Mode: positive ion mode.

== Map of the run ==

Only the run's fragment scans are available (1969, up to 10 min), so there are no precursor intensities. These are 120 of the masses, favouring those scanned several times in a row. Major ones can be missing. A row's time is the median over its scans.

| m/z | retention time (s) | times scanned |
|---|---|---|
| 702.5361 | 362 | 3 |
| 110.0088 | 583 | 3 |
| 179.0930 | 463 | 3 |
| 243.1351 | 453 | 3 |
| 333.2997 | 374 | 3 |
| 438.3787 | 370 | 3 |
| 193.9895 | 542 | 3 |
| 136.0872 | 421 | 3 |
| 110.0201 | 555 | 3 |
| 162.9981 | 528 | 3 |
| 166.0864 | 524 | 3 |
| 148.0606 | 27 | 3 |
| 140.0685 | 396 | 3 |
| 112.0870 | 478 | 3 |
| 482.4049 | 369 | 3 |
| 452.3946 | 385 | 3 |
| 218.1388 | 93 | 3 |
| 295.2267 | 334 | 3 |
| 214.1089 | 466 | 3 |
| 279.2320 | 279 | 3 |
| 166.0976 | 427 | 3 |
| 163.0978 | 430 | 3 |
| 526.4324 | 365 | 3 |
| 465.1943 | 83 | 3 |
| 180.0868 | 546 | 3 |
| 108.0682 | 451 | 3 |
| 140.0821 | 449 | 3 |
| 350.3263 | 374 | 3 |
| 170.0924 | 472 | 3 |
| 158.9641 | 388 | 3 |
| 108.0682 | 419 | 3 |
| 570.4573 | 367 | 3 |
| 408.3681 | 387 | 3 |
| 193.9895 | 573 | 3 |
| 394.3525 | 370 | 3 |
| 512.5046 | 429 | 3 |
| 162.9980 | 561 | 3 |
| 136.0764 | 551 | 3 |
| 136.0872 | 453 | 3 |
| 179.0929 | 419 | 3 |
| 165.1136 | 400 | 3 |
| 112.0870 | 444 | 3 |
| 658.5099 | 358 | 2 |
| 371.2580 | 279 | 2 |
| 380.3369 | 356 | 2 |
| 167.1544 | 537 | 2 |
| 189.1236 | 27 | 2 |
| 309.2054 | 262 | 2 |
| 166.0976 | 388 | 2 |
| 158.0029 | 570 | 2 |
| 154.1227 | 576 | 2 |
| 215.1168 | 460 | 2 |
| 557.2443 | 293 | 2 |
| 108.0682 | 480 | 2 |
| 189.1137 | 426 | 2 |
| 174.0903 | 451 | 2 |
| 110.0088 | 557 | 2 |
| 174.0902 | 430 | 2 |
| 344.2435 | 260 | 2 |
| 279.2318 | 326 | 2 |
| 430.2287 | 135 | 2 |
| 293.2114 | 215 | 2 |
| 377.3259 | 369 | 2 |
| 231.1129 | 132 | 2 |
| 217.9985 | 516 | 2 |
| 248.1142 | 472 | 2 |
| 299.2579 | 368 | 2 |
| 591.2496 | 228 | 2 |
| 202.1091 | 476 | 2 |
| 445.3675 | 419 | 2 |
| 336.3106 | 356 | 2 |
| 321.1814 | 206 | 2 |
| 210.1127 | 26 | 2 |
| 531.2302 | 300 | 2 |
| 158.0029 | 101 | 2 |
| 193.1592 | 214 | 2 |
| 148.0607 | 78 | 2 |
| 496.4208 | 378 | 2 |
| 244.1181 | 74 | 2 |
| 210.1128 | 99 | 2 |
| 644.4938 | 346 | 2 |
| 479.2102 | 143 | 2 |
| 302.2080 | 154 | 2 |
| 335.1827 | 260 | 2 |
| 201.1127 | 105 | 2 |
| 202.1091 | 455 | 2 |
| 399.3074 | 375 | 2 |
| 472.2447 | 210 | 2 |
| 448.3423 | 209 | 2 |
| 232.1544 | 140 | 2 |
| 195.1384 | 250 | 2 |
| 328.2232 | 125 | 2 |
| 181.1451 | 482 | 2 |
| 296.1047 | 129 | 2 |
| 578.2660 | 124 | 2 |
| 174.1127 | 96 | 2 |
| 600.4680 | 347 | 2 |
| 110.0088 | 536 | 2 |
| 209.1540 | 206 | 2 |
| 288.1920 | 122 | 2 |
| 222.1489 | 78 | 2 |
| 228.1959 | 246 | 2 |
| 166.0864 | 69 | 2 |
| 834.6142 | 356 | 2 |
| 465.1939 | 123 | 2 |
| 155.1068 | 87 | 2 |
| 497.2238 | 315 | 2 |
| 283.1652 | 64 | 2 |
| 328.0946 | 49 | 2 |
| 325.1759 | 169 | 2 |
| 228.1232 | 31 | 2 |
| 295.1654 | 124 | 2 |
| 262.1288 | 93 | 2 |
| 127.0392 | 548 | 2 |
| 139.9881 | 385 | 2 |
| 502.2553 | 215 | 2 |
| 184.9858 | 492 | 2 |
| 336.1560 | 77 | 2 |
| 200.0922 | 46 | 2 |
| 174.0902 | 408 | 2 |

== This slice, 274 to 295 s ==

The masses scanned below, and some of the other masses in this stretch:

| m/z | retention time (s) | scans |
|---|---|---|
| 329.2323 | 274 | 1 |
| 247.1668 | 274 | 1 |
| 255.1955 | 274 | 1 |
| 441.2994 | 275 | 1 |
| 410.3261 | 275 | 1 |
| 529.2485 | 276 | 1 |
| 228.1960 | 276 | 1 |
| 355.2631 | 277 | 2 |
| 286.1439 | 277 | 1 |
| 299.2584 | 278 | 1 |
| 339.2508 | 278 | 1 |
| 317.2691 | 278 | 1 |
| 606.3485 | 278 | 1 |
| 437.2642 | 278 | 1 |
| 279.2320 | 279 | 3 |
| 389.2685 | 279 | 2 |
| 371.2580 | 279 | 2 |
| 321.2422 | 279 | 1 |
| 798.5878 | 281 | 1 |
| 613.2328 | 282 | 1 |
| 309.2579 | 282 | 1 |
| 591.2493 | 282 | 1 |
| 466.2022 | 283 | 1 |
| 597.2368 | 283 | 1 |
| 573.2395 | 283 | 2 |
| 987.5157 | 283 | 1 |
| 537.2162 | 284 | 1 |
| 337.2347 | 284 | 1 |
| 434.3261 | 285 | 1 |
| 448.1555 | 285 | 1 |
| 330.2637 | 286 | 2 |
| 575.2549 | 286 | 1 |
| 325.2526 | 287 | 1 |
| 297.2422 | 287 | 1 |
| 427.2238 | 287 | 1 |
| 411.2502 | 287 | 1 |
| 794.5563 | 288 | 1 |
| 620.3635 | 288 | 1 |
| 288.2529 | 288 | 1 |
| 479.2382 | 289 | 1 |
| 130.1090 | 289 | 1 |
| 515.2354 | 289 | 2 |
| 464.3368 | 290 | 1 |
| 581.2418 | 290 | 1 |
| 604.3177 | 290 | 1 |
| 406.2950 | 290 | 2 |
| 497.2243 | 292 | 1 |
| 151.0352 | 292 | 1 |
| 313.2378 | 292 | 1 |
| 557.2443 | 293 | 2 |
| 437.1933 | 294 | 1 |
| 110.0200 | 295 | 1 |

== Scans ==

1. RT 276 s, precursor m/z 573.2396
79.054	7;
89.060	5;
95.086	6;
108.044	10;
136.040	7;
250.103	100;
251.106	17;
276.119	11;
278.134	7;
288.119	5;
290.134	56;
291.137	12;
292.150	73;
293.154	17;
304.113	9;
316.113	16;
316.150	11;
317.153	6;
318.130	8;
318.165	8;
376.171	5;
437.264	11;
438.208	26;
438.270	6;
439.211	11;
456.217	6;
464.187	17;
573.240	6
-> Ion C33H34FN2O6+, likely [M+H]+ of C33H33FN2O6; structure open.
Peaks: 79.054 C6H7+ | 95.086 C7H11+ | 108.044 C6H6NO+ | 250.103 C17H13FN+ | 276.119 C19H15FN+ | 278.134 C19H17FN+ | 288.119 C20H15FN+ | 290.134 C20H17FN+ | 292.150 C20H19FN+ | 316.150 C22H19FN+ | 317.153 C22H21O2+ | 318.130 C21H17FNO+ | 318.165 C22H21FN+ | 437.264 C32H34F+ | 456.217 C29H30NO4+ | 573.240 C33H34FN2O6+ (precursor)

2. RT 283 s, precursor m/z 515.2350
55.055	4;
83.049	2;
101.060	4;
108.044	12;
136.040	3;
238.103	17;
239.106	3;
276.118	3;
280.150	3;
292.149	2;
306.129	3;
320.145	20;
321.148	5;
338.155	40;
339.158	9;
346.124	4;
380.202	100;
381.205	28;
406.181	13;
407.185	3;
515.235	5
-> Ion C31H32FN2O4+, likely [M+H]+ of C31H31FN2O4; structure open.
Candidates for C31H31FN2O4 [M+H]+, with the chance of each: CC(C)c1c(C(=O)Nc2ccc(O)cc2)c(-c2ccccc2)c(-c2ccc(F)cc2)n1CCCCC(=O)O (in silico), p=0.16 | other, p=0.84
Peaks: 55.055 C4H7+ | 101.060 C5H9O2+ | 108.044 C6H6NO+ | 238.103 C16H13FN+ | 515.235 C31H32FN2O4+ (precursor)

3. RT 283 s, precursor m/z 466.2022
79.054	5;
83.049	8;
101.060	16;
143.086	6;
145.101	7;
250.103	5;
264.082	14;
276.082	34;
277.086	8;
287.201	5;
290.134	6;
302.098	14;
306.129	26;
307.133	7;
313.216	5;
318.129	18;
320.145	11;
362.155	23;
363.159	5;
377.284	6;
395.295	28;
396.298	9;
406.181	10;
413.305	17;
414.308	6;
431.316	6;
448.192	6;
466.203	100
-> Ion C27H29FNO5+, likely [M+H]+ of C27H28FNO5; structure open.
Candidates, with the chance of each: CC(C)c1c2c(c(-c3ccc(F)cc3)n1CCC(O)CC(O)CC(=O)O)-c1ccccc1C2=O as [M+H]+ (in silico), p=0.08 | CC(C)c1c(C(=O)O)c(-c2ccccc2)c(-c2ccc(F)cc2)n1CCC(O)CC(O)CC(=O)O as [M+H-H2O]+, p=0.07 | CC(C)c1c(C(=O)O)c(-c2ccccc2)c(-c2ccc(F)cc2)n1CCC1CC(O)CC(=O)O1 as [M+H]+, p=0.03 | other, p=0.82
Peaks: 79.054 C6H7+ | 83.049 C5H7O+ | 101.060 C5H9O2+ | 143.086 C11H11+ | 145.101 C11H13+ | 250.103 C17H13FN+ | 264.082 C17H11FNO+ | 276.082 C18H11FNO+ | 290.134 C20H17FN+ | 302.098 C20H13FNO+ | 306.129 C20H17FNO+ | 320.145 C21H19FNO+ | 406.181 C25H25FNO3+ (loss of C2H4O2) | 448.192 C27H27FNO4+ (loss of H2O) | 466.203 C27H29FNO5+ (precursor)

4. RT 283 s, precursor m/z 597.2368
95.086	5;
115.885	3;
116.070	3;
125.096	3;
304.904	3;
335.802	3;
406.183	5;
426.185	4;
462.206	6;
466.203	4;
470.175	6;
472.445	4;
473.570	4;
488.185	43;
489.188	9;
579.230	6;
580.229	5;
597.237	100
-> Ion formula C33H35FN2NaO6+; adduct and structure open. Another ion of the same compound would help confirm this.
Peaks: 95.086 C7H11+ | 125.096 C8H13O+ | 406.183 C25H25FNO3+ | 597.237 C33H35FN2NaO6+ (precursor)

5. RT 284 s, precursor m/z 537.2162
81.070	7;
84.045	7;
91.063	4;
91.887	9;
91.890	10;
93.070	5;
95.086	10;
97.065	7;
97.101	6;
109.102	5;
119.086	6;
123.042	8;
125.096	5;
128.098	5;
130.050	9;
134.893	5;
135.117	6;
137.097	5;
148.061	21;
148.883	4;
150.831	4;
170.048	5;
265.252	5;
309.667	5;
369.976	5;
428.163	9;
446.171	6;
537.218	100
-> Small ions: 148.061 C5H10NO4+, 137.097 C9H13O+, 135.117 C10H15+, 130.050 C5H8NO3+, 125.096 C8H13O+, 119.086 C9H11+, 109.102 C8H13+, 97.101 C7H13+, 97.065 C6H9O+, 95.086 C7H11+, 93.070 C7H9+, 84.045 C4H6NO+, 81.070 C6H9+. No confident formula. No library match.

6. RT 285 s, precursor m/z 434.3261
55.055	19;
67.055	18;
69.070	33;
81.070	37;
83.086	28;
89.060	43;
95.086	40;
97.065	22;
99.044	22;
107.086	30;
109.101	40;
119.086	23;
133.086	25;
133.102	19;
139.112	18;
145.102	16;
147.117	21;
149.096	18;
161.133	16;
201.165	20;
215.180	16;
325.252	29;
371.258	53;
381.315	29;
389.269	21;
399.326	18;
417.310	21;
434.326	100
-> Best ion formula, uncertain: C26H44NO4+.
Peaks: 55.055 C4H7+ | 67.055 C5H7+ | 69.070 C5H9+ | 81.070 C6H9+ | 83.086 C6H11+ | 95.086 C7H11+ | 97.065 C6H9O+ | 99.044 C5H7O2+ | 107.086 C8H11+ | 109.101 C8H13+ | 119.086 C9H11+ | 133.102 C10H13+ | 139.112 C9H15O+ | 145.102 C11H13+ | 147.117 C11H15+ | 149.096 C10H13O+ | 161.133 C12H17+ | 201.165 C15H21+ | 215.180 C16H23+ | 325.252 C23H33O+ | 371.258 C24H35O3+ | 389.269 C24H37O4+ (loss of C2H7N) | 434.326 C26H44NO4+ (precursor)

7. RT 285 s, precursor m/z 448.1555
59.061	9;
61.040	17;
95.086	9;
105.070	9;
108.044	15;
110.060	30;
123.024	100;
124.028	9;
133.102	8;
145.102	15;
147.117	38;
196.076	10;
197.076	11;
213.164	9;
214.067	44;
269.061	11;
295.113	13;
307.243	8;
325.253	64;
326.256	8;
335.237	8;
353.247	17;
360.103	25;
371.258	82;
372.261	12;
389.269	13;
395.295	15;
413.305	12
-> Small ions: 147.117 C11H15+, 145.102 C11H13+, 133.102 C10H13+, 110.060 C6H8NO+, 108.044 C6H6NO+, 105.070 C8H9+, 95.086 C7H11+, 59.061 C2H7N2+. No confident formula. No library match.

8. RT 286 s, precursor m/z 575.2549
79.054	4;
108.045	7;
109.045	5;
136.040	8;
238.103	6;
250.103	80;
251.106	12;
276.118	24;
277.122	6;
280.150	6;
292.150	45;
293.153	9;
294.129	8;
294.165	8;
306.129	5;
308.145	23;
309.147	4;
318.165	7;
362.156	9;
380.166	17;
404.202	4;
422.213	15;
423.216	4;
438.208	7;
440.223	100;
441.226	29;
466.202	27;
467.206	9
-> C33H35FN2O6, [M+H]+: para-Hydroxyatorvastatin or an isomer (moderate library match). CC(C)c1c(C(=O)Nc2ccc(O)cc2)c(-c2ccccc2)c(-c2ccc(F)cc2)n1CCC(O)CC(O)CC(=O)O The isomer ortho-Hydroxyatorvastatin (CC(C)c1c(C(=O)Nc2ccccc2O)c(-c2ccccc2)c(-c2ccc(F)cc2)n1CCC(O)CC(O)CC(=O)O) fits about as well.
Peaks: 79.054 C6H7+ | 108.045 C6H6NO+ | 238.103 C16H13FN+ | 250.103 C17H13FN+ | 276.118 C19H15FN+ | 280.150 C19H19FN+ | 292.150 C20H19FN+ | 294.165 C20H21FN+ | 318.165 C22H21FN+

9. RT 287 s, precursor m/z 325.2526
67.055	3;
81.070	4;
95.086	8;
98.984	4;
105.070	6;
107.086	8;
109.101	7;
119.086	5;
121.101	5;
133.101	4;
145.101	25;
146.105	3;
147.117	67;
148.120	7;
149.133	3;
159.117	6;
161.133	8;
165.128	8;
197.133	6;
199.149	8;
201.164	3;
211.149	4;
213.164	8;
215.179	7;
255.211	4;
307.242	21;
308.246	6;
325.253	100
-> Ion formula C23H33O+; adduct and structure open.
Peaks: 67.055 C5H7+ | 81.070 C6H9+ | 95.086 C7H11+ | 105.070 C8H9+ | 107.086 C8H11+ | 109.101 C8H13+ | 119.086 C9H11+ | 121.101 C9H13+ | 133.101 C10H13+ | 145.101 C11H13+ | 147.117 C11H15+ | 149.133 C11H17+ | 159.117 C12H15+ | 161.133 C12H17+ | 165.128 C11H17O+ | 197.133 C15H17+ | 199.149 C15H19+ | 201.164 C15H21+ | 211.149 C16H19+ | 213.164 C16H21+ | 215.179 C16H23+ | 255.211 C19H27+ (loss of C4H6O) | 307.242 C23H31+ (loss of H2O) | 325.253 C23H33O+ (precursor)

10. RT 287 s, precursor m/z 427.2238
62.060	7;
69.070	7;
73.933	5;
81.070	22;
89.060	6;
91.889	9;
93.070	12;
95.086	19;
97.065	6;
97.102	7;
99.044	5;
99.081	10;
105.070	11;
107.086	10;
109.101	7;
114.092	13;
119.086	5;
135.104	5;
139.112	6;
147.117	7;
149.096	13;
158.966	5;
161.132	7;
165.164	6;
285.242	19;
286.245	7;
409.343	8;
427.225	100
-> Best ion formula, uncertain: C24H36KO4+.
Peaks: 69.070 C5H9+ | 81.070 C6H9+ | 93.070 C7H9+ | 95.086 C7H11+ | 97.065 C6H9O+ | 97.102 C7H13+ | 99.044 C5H7O2+ | 99.081 C6H11O+ | 105.070 C8H9+ | 107.086 C8H11+ | 109.101 C8H13+ | 119.086 C9H11+ | 139.112 C9H15O+ | 147.117 C11H15+ | 149.096 C10H13O+ | 161.132 C12H17+ | 165.164 C12H21+ | 285.242 C17H33O3+ | 427.225 C24H36KO4+ (precursor)

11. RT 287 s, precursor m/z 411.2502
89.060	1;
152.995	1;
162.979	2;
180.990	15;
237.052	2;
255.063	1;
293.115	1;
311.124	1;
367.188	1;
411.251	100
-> Ion C24H36NaO4+, likely [M+Na]+ of C24H36O4; structure open. Another ion of the same compound would help confirm this.
Peaks: 255.063 C13H12NaO4+ | 367.188 C21H28NaO4+ (loss of C3H8) | 411.251 C24H36NaO4+ (precursor)

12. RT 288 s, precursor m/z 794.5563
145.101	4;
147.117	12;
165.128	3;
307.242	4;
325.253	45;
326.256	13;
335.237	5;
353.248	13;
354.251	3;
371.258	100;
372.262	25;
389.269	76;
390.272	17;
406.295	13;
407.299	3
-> Tentatively 3,12-Diketocholanic acid, CC(CCC(=O)O)C1CCC2C3CCC4CC(=O)CCC4(C)C3CC(=O)C12C (C24H36O4, [2M+NH4]+). Another ion of the same compound would help confirm this.
Peaks: 147.117 C11H15+ | 307.242 C23H31+ | 325.253 C23H33O+ | 335.237 C24H31O+ | 353.248 C24H33O2+ | 371.258 C24H35O3+ | 389.269 C24H37O4+ | 406.295 C24H40NO4+

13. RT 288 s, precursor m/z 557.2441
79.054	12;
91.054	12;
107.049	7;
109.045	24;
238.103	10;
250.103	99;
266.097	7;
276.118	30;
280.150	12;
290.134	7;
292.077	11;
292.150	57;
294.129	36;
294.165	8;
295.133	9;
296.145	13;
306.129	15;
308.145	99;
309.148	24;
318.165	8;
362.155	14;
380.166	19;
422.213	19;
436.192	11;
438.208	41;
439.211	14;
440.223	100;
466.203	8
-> Ion C33H34FN2O5+, likely [M+H]+ of C33H33FN2O5; structure open.
Peaks: 79.054 C6H7+ | 91.054 C7H7+ | 107.049 C7H7O+ | 109.045 C7H6F+ | 238.103 C16H13FN+ | 250.103 C17H13FN+ | 276.118 C19H15FN+ | 280.150 C19H19FN+ | 290.134 C20H17FN+ | 292.150 C20H19FN+ | 294.165 C20H21FN+ | 318.165 C22H21FN+

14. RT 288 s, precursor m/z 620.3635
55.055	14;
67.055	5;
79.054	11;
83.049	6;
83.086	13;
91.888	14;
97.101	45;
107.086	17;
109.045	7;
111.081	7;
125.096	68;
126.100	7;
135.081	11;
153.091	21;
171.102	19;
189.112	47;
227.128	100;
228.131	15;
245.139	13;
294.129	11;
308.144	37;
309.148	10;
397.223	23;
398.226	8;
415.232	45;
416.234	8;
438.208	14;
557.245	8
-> Ion formula C30H54NO12+; adduct and structure open.
Peaks: 55.055 C4H7+ | 67.055 C5H7+ | 79.054 C6H7+ | 83.049 C5H7O+ | 83.086 C6H11+ | 97.101 C7H13+ | 107.086 C8H11+ | 111.081 C7H11O+ | 125.096 C8H13O+ | 135.081 C9H11O+ | 153.091 C9H13O2+ | 171.102 C9H15O3+ | 189.112 C9H17O4+ | 227.128 C12H19O4+ | 245.139 C12H21O5+ | 294.129 C22H16N+ | 308.144 C23H18N+ | 397.223 C21H33O7+ | 415.232 C21H35O8+

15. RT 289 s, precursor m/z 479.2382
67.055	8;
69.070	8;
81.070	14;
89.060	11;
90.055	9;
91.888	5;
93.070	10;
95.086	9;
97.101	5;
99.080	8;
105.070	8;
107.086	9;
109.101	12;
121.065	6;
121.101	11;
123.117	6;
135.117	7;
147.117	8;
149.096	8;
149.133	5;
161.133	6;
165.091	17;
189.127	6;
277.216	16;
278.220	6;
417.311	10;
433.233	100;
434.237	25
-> Losses from the precursor: CH2O2 to 433.233. Candidate ion formulas, none certain: C24H35N2O8+, score 0.89. The first would be C24H34N2O8 as [M+H]+. If C24H35N2O8+: fragments: 433.233 C23H33N2O6+, 277.216 C18H29O2+, 189.127 C13H17O+, 165.091 C10H13O2+, 161.133 C12H17+, 149.133 C11H17+, 149.096 C10H13O+, 147.117 C11H15+, 135.117 C10H15+, 123.117 C9H15+, 121.101 C9H13+, 121.065 C8H9O+, 109.101 C8H13+, 107.086 C8H11+, 105.070 C8H9+, 99.080 C6H11O+, 97.101 C7H13+, 95.086 C7H11+, 93.070 C7H9+, 90.055 C3H8NO2+, 89.060 C4H9O2+, 81.070 C6H9+, 69.070 C5H9+, 67.055 C5H7+. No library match.

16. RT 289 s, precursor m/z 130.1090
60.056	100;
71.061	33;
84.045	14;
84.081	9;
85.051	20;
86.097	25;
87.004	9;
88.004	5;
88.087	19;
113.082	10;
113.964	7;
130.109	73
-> Ion C4H12N5+, likely [M+H]+ of C4H11N5; structure open.
Peaks: 71.061 C3H7N2+ (loss of CH5N3) | 88.087 C3H10N3+ (loss of CH2N2) | 113.082 C4H9N4+ (loss of NH3) | 130.109 C4H12N5+ (precursor)

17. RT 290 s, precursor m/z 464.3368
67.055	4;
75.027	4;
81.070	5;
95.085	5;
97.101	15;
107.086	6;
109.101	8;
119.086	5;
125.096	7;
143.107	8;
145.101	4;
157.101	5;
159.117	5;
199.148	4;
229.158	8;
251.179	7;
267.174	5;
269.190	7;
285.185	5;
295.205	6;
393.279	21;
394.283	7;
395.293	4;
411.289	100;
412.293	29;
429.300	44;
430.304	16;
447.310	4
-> Ion C27H46NO5+, likely [M+NH4]+ of C27H42O5; structure open.
Peaks: 67.055 C5H7+ | 81.070 C6H9+ | 95.085 C7H11+ | 97.101 C7H13+ | 107.086 C8H11+ | 109.101 C8H13+ | 119.086 C9H11+ | 125.096 C8H13O+ | 143.107 C8H15O2+ | 145.101 C11H13+ | 157.101 C12H13+ | 159.117 C12H15+ | 199.148 C15H19+ | 229.158 C16H21O+ | 251.179 C19H23+ | 393.279 C27H37O2+ | 411.289 C27H39O3+ (loss of 2 H2O + NH3) | 429.300 C27H41O4+ (loss of H2O + NH3) | 447.310 C27H43O5+ (loss of NH3)

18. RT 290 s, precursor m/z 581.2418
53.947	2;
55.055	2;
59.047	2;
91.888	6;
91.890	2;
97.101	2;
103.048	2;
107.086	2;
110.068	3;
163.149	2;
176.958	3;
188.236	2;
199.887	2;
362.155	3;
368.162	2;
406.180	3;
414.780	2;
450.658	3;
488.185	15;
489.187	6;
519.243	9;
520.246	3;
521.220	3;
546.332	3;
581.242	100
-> Ion C33H35FN2NaO5+, likely [M+Na]+ of C33H35FN2O5; structure open. Likely class: Pyrroles.
Candidates for C33H35FN2O5 [M+Na]+, with the chance of each: CC(C)n1c(CCC(O)CC(O)CC(=O)O)c(-c2ccc(F)cc2)c(-c2ccccc2)c1C(=O)Nc1ccccc1, p=0.14 | other, p=0.86
Peaks: 55.055 C4H7+ | 97.101 C7H13+ | 107.086 C8H11+ | 163.149 C9H20FO+ | 368.162 C23H23NNaO2+ | 519.243 C32H33FN2NaO2+ (loss of CH2O3) | 521.220 C31H31FN2NaO3+ (loss of C2H4O2) | 581.242 C33H35FN2NaO5+ (precursor)

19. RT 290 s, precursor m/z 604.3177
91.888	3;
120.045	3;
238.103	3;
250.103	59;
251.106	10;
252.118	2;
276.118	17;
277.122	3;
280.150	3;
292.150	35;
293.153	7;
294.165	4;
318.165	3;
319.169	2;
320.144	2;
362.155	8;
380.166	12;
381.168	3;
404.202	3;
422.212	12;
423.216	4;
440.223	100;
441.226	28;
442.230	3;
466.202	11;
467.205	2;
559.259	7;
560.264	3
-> Ion C35H43FN3O5+, likely [M+NH4]+ of C35H39FN2O5; structure open.
Candidates for C35H39FN2O5 [M+NH4]+, with the chance of each: CCOC(=O)CC(O)CC(O)CCn1c(-c2ccc(F)cc2)c(-c2ccccc2)c(C(=O)Nc2ccccc2)c1C(C)C, p=0.13 | other, p=0.87
Peaks: 250.103 C17H13FN+ | 276.118 C19H15FN+ | 292.150 C20H19FN+ | 294.165 C20H21FN+ | 362.155 C23H21FNO2+ | 466.202 C27H29FNO5+

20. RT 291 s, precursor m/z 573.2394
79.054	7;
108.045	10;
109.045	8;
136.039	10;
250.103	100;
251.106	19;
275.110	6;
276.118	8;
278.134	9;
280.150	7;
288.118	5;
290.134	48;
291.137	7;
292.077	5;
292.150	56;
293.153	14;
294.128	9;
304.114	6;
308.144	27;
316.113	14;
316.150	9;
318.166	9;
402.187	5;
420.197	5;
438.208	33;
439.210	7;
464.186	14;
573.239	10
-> Ion C33H34FN2O6+, likely [M+H]+ of C33H33FN2O6; structure open.
Peaks: 79.054 C6H7+ | 108.045 C6H6NO+ | 109.045 C7H6F+ | 136.039 C7H6NO2+ | 250.103 C17H13FN+ | 276.118 C19H15FN+ | 278.134 C19H17FN+ | 280.150 C19H19FN+ | 288.118 C20H15FN+ | 290.134 C20H17FN+ | 292.150 C20H19FN+ | 316.150 C22H19FN+ | 318.166 C22H21FN+ | 573.239 C33H34FN2O6+ (precursor)

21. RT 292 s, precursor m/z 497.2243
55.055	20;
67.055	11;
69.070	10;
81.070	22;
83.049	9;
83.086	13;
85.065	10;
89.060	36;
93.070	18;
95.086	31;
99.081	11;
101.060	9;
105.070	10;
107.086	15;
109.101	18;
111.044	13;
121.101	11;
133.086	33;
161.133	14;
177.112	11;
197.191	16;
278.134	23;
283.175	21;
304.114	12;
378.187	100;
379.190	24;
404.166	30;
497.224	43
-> Small ions: 161.133 C12H17+, 133.086 C6H13O3+, 121.101 C9H13+, 111.044 C6H7O2+, 109.101 C8H13+, 107.086 C8H11+, 105.070 C8H9+, 101.060 C5H9O2+, 99.081 C6H11O+, 95.086 C7H11+, 93.070 C7H9+, 89.060 C4H9O2+, 85.065 C5H9O+, 83.086 C6H11+, 83.049 C5H7O+, 81.070 C6H9+, 69.070 C5H9+, 67.055 C5H7+, 55.055 C4H7+. Candidate ion formulas, none certain: C22H33N4O9+, score 0.17. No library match.

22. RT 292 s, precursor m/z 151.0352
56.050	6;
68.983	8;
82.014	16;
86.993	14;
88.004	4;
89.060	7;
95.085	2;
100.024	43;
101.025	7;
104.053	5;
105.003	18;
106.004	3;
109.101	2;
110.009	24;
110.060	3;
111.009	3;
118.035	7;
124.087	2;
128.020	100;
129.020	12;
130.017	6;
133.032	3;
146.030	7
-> Probably not a sample metabolite as such: magnesium adduct ion, MgC5H7N2O2+.

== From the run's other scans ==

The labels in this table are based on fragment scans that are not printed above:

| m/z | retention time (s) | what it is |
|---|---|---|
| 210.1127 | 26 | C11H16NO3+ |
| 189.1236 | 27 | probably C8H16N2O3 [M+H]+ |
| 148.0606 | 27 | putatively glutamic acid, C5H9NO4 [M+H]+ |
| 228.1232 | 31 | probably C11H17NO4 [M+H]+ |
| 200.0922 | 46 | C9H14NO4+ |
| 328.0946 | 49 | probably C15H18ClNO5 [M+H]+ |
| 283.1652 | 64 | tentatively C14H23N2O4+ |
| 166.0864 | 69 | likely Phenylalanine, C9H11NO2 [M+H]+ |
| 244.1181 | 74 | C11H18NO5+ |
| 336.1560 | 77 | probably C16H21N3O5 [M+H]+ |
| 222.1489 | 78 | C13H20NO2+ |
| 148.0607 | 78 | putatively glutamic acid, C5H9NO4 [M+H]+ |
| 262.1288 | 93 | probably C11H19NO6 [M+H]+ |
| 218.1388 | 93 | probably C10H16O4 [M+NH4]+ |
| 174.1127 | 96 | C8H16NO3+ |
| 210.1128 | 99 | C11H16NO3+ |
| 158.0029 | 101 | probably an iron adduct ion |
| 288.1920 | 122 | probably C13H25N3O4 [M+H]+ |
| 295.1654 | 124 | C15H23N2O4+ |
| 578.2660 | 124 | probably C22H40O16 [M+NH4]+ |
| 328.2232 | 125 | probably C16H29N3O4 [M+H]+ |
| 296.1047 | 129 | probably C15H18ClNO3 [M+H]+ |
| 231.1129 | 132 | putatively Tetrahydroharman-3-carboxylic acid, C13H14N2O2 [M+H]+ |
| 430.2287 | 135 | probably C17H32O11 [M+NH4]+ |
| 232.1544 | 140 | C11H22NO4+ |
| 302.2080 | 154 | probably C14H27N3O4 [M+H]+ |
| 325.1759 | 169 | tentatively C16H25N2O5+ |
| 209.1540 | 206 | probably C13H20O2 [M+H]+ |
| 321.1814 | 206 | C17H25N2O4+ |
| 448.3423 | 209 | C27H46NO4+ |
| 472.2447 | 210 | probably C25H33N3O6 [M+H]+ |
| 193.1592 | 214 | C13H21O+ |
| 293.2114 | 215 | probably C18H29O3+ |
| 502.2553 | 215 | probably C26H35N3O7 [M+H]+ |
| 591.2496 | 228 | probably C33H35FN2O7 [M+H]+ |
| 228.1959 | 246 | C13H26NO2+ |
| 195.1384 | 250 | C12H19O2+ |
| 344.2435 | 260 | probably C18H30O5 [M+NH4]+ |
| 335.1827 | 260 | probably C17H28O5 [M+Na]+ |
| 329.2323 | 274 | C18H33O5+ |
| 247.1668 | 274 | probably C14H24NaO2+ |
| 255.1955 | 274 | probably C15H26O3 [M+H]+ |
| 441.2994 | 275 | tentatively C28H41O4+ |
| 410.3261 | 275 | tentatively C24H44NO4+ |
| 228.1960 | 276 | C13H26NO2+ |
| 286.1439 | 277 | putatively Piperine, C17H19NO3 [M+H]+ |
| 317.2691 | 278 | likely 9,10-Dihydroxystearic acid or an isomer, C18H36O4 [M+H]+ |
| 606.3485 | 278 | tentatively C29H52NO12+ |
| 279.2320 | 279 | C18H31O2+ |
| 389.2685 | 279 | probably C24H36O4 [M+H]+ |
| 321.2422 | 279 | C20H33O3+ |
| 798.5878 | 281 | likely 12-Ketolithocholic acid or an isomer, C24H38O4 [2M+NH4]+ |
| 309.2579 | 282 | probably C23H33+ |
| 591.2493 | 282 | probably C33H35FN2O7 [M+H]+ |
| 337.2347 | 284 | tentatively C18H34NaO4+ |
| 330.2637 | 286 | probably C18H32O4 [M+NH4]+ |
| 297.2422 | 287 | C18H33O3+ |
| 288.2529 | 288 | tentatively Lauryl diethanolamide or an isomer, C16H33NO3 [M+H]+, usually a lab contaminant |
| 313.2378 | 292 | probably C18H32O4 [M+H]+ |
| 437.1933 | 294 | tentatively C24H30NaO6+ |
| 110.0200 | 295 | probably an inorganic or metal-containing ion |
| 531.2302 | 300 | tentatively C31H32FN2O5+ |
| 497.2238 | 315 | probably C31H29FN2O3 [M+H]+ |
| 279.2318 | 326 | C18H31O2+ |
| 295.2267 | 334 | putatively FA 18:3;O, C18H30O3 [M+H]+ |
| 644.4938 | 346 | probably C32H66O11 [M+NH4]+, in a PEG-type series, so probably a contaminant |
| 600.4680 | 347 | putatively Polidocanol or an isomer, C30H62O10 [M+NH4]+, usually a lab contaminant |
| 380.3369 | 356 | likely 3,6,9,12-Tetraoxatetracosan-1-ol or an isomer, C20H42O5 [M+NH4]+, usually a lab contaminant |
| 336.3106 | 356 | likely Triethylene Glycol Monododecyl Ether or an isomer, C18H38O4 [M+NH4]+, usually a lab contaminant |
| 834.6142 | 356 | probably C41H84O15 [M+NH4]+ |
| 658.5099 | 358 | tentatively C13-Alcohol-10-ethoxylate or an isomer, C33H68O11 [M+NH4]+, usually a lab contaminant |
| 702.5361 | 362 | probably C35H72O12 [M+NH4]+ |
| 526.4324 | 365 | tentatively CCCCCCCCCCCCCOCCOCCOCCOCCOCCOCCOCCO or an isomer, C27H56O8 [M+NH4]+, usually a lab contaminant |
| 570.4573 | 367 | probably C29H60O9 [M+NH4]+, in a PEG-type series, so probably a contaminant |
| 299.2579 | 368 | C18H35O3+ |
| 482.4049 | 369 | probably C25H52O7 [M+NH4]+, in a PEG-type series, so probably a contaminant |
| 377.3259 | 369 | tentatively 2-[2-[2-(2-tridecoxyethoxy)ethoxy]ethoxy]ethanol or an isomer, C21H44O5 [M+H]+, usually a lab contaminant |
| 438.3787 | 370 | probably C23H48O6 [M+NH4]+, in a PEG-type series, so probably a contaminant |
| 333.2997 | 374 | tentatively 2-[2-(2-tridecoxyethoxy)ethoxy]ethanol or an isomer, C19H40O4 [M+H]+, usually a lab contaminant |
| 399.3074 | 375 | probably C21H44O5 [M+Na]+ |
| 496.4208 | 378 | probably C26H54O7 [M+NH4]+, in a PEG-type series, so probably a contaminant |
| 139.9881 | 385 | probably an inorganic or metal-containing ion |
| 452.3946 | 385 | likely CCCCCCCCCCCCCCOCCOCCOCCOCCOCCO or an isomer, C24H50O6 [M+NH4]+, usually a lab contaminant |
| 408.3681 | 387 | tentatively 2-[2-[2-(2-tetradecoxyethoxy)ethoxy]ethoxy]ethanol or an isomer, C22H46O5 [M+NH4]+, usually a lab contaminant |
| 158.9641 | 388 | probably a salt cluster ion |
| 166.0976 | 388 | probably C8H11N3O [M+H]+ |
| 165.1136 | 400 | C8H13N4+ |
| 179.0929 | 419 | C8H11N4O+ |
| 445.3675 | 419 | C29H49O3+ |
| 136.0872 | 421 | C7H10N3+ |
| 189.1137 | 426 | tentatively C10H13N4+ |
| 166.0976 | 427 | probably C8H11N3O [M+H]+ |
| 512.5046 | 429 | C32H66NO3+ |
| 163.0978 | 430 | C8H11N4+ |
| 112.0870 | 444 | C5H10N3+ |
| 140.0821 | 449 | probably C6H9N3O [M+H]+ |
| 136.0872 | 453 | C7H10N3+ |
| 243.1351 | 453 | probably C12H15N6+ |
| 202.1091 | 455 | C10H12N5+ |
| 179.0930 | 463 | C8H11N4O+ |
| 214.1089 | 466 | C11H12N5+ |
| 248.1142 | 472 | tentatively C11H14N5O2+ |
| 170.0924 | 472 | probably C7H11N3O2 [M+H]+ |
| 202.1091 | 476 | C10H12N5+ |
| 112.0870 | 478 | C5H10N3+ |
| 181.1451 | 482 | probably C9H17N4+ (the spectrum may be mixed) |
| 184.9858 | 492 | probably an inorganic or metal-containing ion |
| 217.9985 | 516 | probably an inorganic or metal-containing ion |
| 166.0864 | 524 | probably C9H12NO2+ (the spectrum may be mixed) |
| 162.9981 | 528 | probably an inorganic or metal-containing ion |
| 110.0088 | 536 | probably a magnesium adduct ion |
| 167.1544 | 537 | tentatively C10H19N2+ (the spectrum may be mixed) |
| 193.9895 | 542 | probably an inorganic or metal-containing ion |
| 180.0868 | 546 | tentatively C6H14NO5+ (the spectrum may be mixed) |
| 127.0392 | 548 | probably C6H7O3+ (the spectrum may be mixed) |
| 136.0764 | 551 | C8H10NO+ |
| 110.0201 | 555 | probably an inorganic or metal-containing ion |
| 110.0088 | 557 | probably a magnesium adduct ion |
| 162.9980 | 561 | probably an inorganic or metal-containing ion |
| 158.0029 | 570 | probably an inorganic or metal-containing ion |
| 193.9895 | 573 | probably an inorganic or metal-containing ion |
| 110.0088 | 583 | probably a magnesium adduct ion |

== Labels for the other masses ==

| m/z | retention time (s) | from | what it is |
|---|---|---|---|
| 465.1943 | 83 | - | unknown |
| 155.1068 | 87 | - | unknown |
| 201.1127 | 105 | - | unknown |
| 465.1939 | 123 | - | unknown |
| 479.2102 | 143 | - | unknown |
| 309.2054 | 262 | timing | probably [M+H-H2O]+ of the molecule that gives 344.2435 (C18H30O5) |
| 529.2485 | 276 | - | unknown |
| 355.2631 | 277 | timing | probably [M+H-2H2O]+ of the molecule that gives 798.5878 (likely 12-Ketolithocholic acid or an isomer) |
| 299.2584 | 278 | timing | probably [M+H-H2O]+ of the molecule that gives 317.2691 (likely 9,10-Dihydroxystearic acid or an isomer) |
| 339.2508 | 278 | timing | probably [M+Na]+ of the molecule that gives 317.2691 (likely 9,10-Dihydroxystearic acid or an isomer) |
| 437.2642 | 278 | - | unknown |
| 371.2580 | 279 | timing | probably [M+H-H2O]+ of the molecule that gives 389.2685 (C24H36O4) |
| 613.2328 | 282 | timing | probably [M+Na]+ of the molecule that gives 591.2493 (C33H35FN2O7) |
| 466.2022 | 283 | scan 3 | probably C27H28FNO5 [M+H]+ |
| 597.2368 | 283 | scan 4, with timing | probably [M+Na]+ of the molecule that gives 575.2549 (tentatively para-Hydroxyatorvastatin or an isomer) |
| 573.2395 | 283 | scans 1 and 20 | probably C33H33FN2O6 [M+H]+ |
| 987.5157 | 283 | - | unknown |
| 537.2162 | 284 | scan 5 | unknown |
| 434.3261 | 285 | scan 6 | tentatively C26H44NO4+ |
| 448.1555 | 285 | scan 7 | unknown |
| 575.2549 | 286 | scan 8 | tentatively para-Hydroxyatorvastatin or an isomer, C33H35FN2O6 [M+H]+ |
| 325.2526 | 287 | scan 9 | C23H33O+ |
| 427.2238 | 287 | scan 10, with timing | probably [M+K]+ of the molecule that gives 411.2502 (C24H36O4) |
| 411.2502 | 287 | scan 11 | probably C24H36O4 [M+Na]+ |
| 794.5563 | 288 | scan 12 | tentatively 3,12-Diketocholanic acid, C24H36O4 [2M+NH4]+ |
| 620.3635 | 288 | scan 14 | C30H54NO12+ |
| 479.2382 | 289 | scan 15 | unknown |
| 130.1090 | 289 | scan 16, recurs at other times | probably C4H11N5 [M+H]+ (perhaps background, or a peak's tail) |
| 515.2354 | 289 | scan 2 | probably C31H31FN2O4 [M+H]+ |
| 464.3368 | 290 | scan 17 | probably C27H42O5 [M+NH4]+ |
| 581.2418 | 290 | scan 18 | probably C33H35FN2O5 [M+Na]+ |
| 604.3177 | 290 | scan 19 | probably C35H39FN2O5 [M+NH4]+ |
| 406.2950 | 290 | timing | probably [M+NH4]+ of the molecule that gives 794.5563 (tentatively 3,12-Diketocholanic acid) |
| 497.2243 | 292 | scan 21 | unknown |
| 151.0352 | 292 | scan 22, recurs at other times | probably a magnesium adduct ion (perhaps background, or a peak's tail) |
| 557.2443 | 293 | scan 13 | probably C33H33FN2O5 [M+H]+ |
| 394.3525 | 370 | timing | probably [M+NH4]+ of the molecule that gives 377.3259 (C21H44O5), usually a lab contaminant |
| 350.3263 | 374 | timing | probably [M+NH4]+ of the molecule that gives 333.2997 (tentatively 2-[2-(2-tridecoxyethoxy)ethoxy]ethanol or an isomer), usually a lab contaminant |
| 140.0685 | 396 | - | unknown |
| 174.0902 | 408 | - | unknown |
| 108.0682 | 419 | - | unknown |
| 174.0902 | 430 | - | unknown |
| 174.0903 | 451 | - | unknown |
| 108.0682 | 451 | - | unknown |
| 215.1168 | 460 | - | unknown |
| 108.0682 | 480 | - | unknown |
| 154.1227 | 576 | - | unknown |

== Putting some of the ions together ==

- At 260 s, 2 masses probably come from one molecule, C18H30O5: 344.2435 [M+NH4]+ and 309.2054 [M+H-H2O]+.
- At 278 s, 3 masses probably come from one molecule, likely 9,10-Dihydroxystearic acid or an isomer (C18H36O4): 317.2691 [M+H]+, 339.2508 [M+Na]+ and 299.2584 [M+H-H2O]+.
- At 279 s, 2 masses probably come from one molecule, C24H36O4: 389.2685 [M+H]+ and 371.2580 [M+H-H2O]+.
- At 281 s, 2 masses probably come from one molecule, likely 12-Ketolithocholic acid or an isomer (C24H38O4): 798.5878 [2M+NH4]+ and 355.2631 [M+H-2H2O]+.
- At 282 s, 2 masses probably come from one molecule, C33H35FN2O7: 591.2493 [M+H]+ and 613.2328 [M+Na]+.
- At 286 s, 2 masses probably come from one molecule, tentatively para-Hydroxyatorvastatin or an isomer (C33H35FN2O6): 575.2549 [M+H]+ and 597.2368 [M+Na]+.
- At 287 s, 2 masses probably come from one molecule, C24H36O4: 411.2502 [M+Na]+ and 427.2238 [M+K]+.
- At 288 s, 2 masses probably come from one molecule, tentatively 3,12-Diketocholanic acid (C24H36O4): 794.5563 [2M+NH4]+ and 406.2950 [M+NH4]+.
- At 369 s, 2 masses probably come from one molecule, tentatively 2-[2-[2-(2-tridecoxyethoxy)ethoxy]ethoxy]ethanol or an isomer (C21H44O5), usually a lab contaminant: 377.3259 [M+H]+ and 394.3525 [M+NH4]+.
- At 374 s, 2 masses probably come from one molecule, tentatively 2-[2-(2-tridecoxyethoxy)ethoxy]ethanol or an isomer (C19H40O4), usually a lab contaminant: 333.2997 [M+H]+ and 350.3263 [M+NH4]+.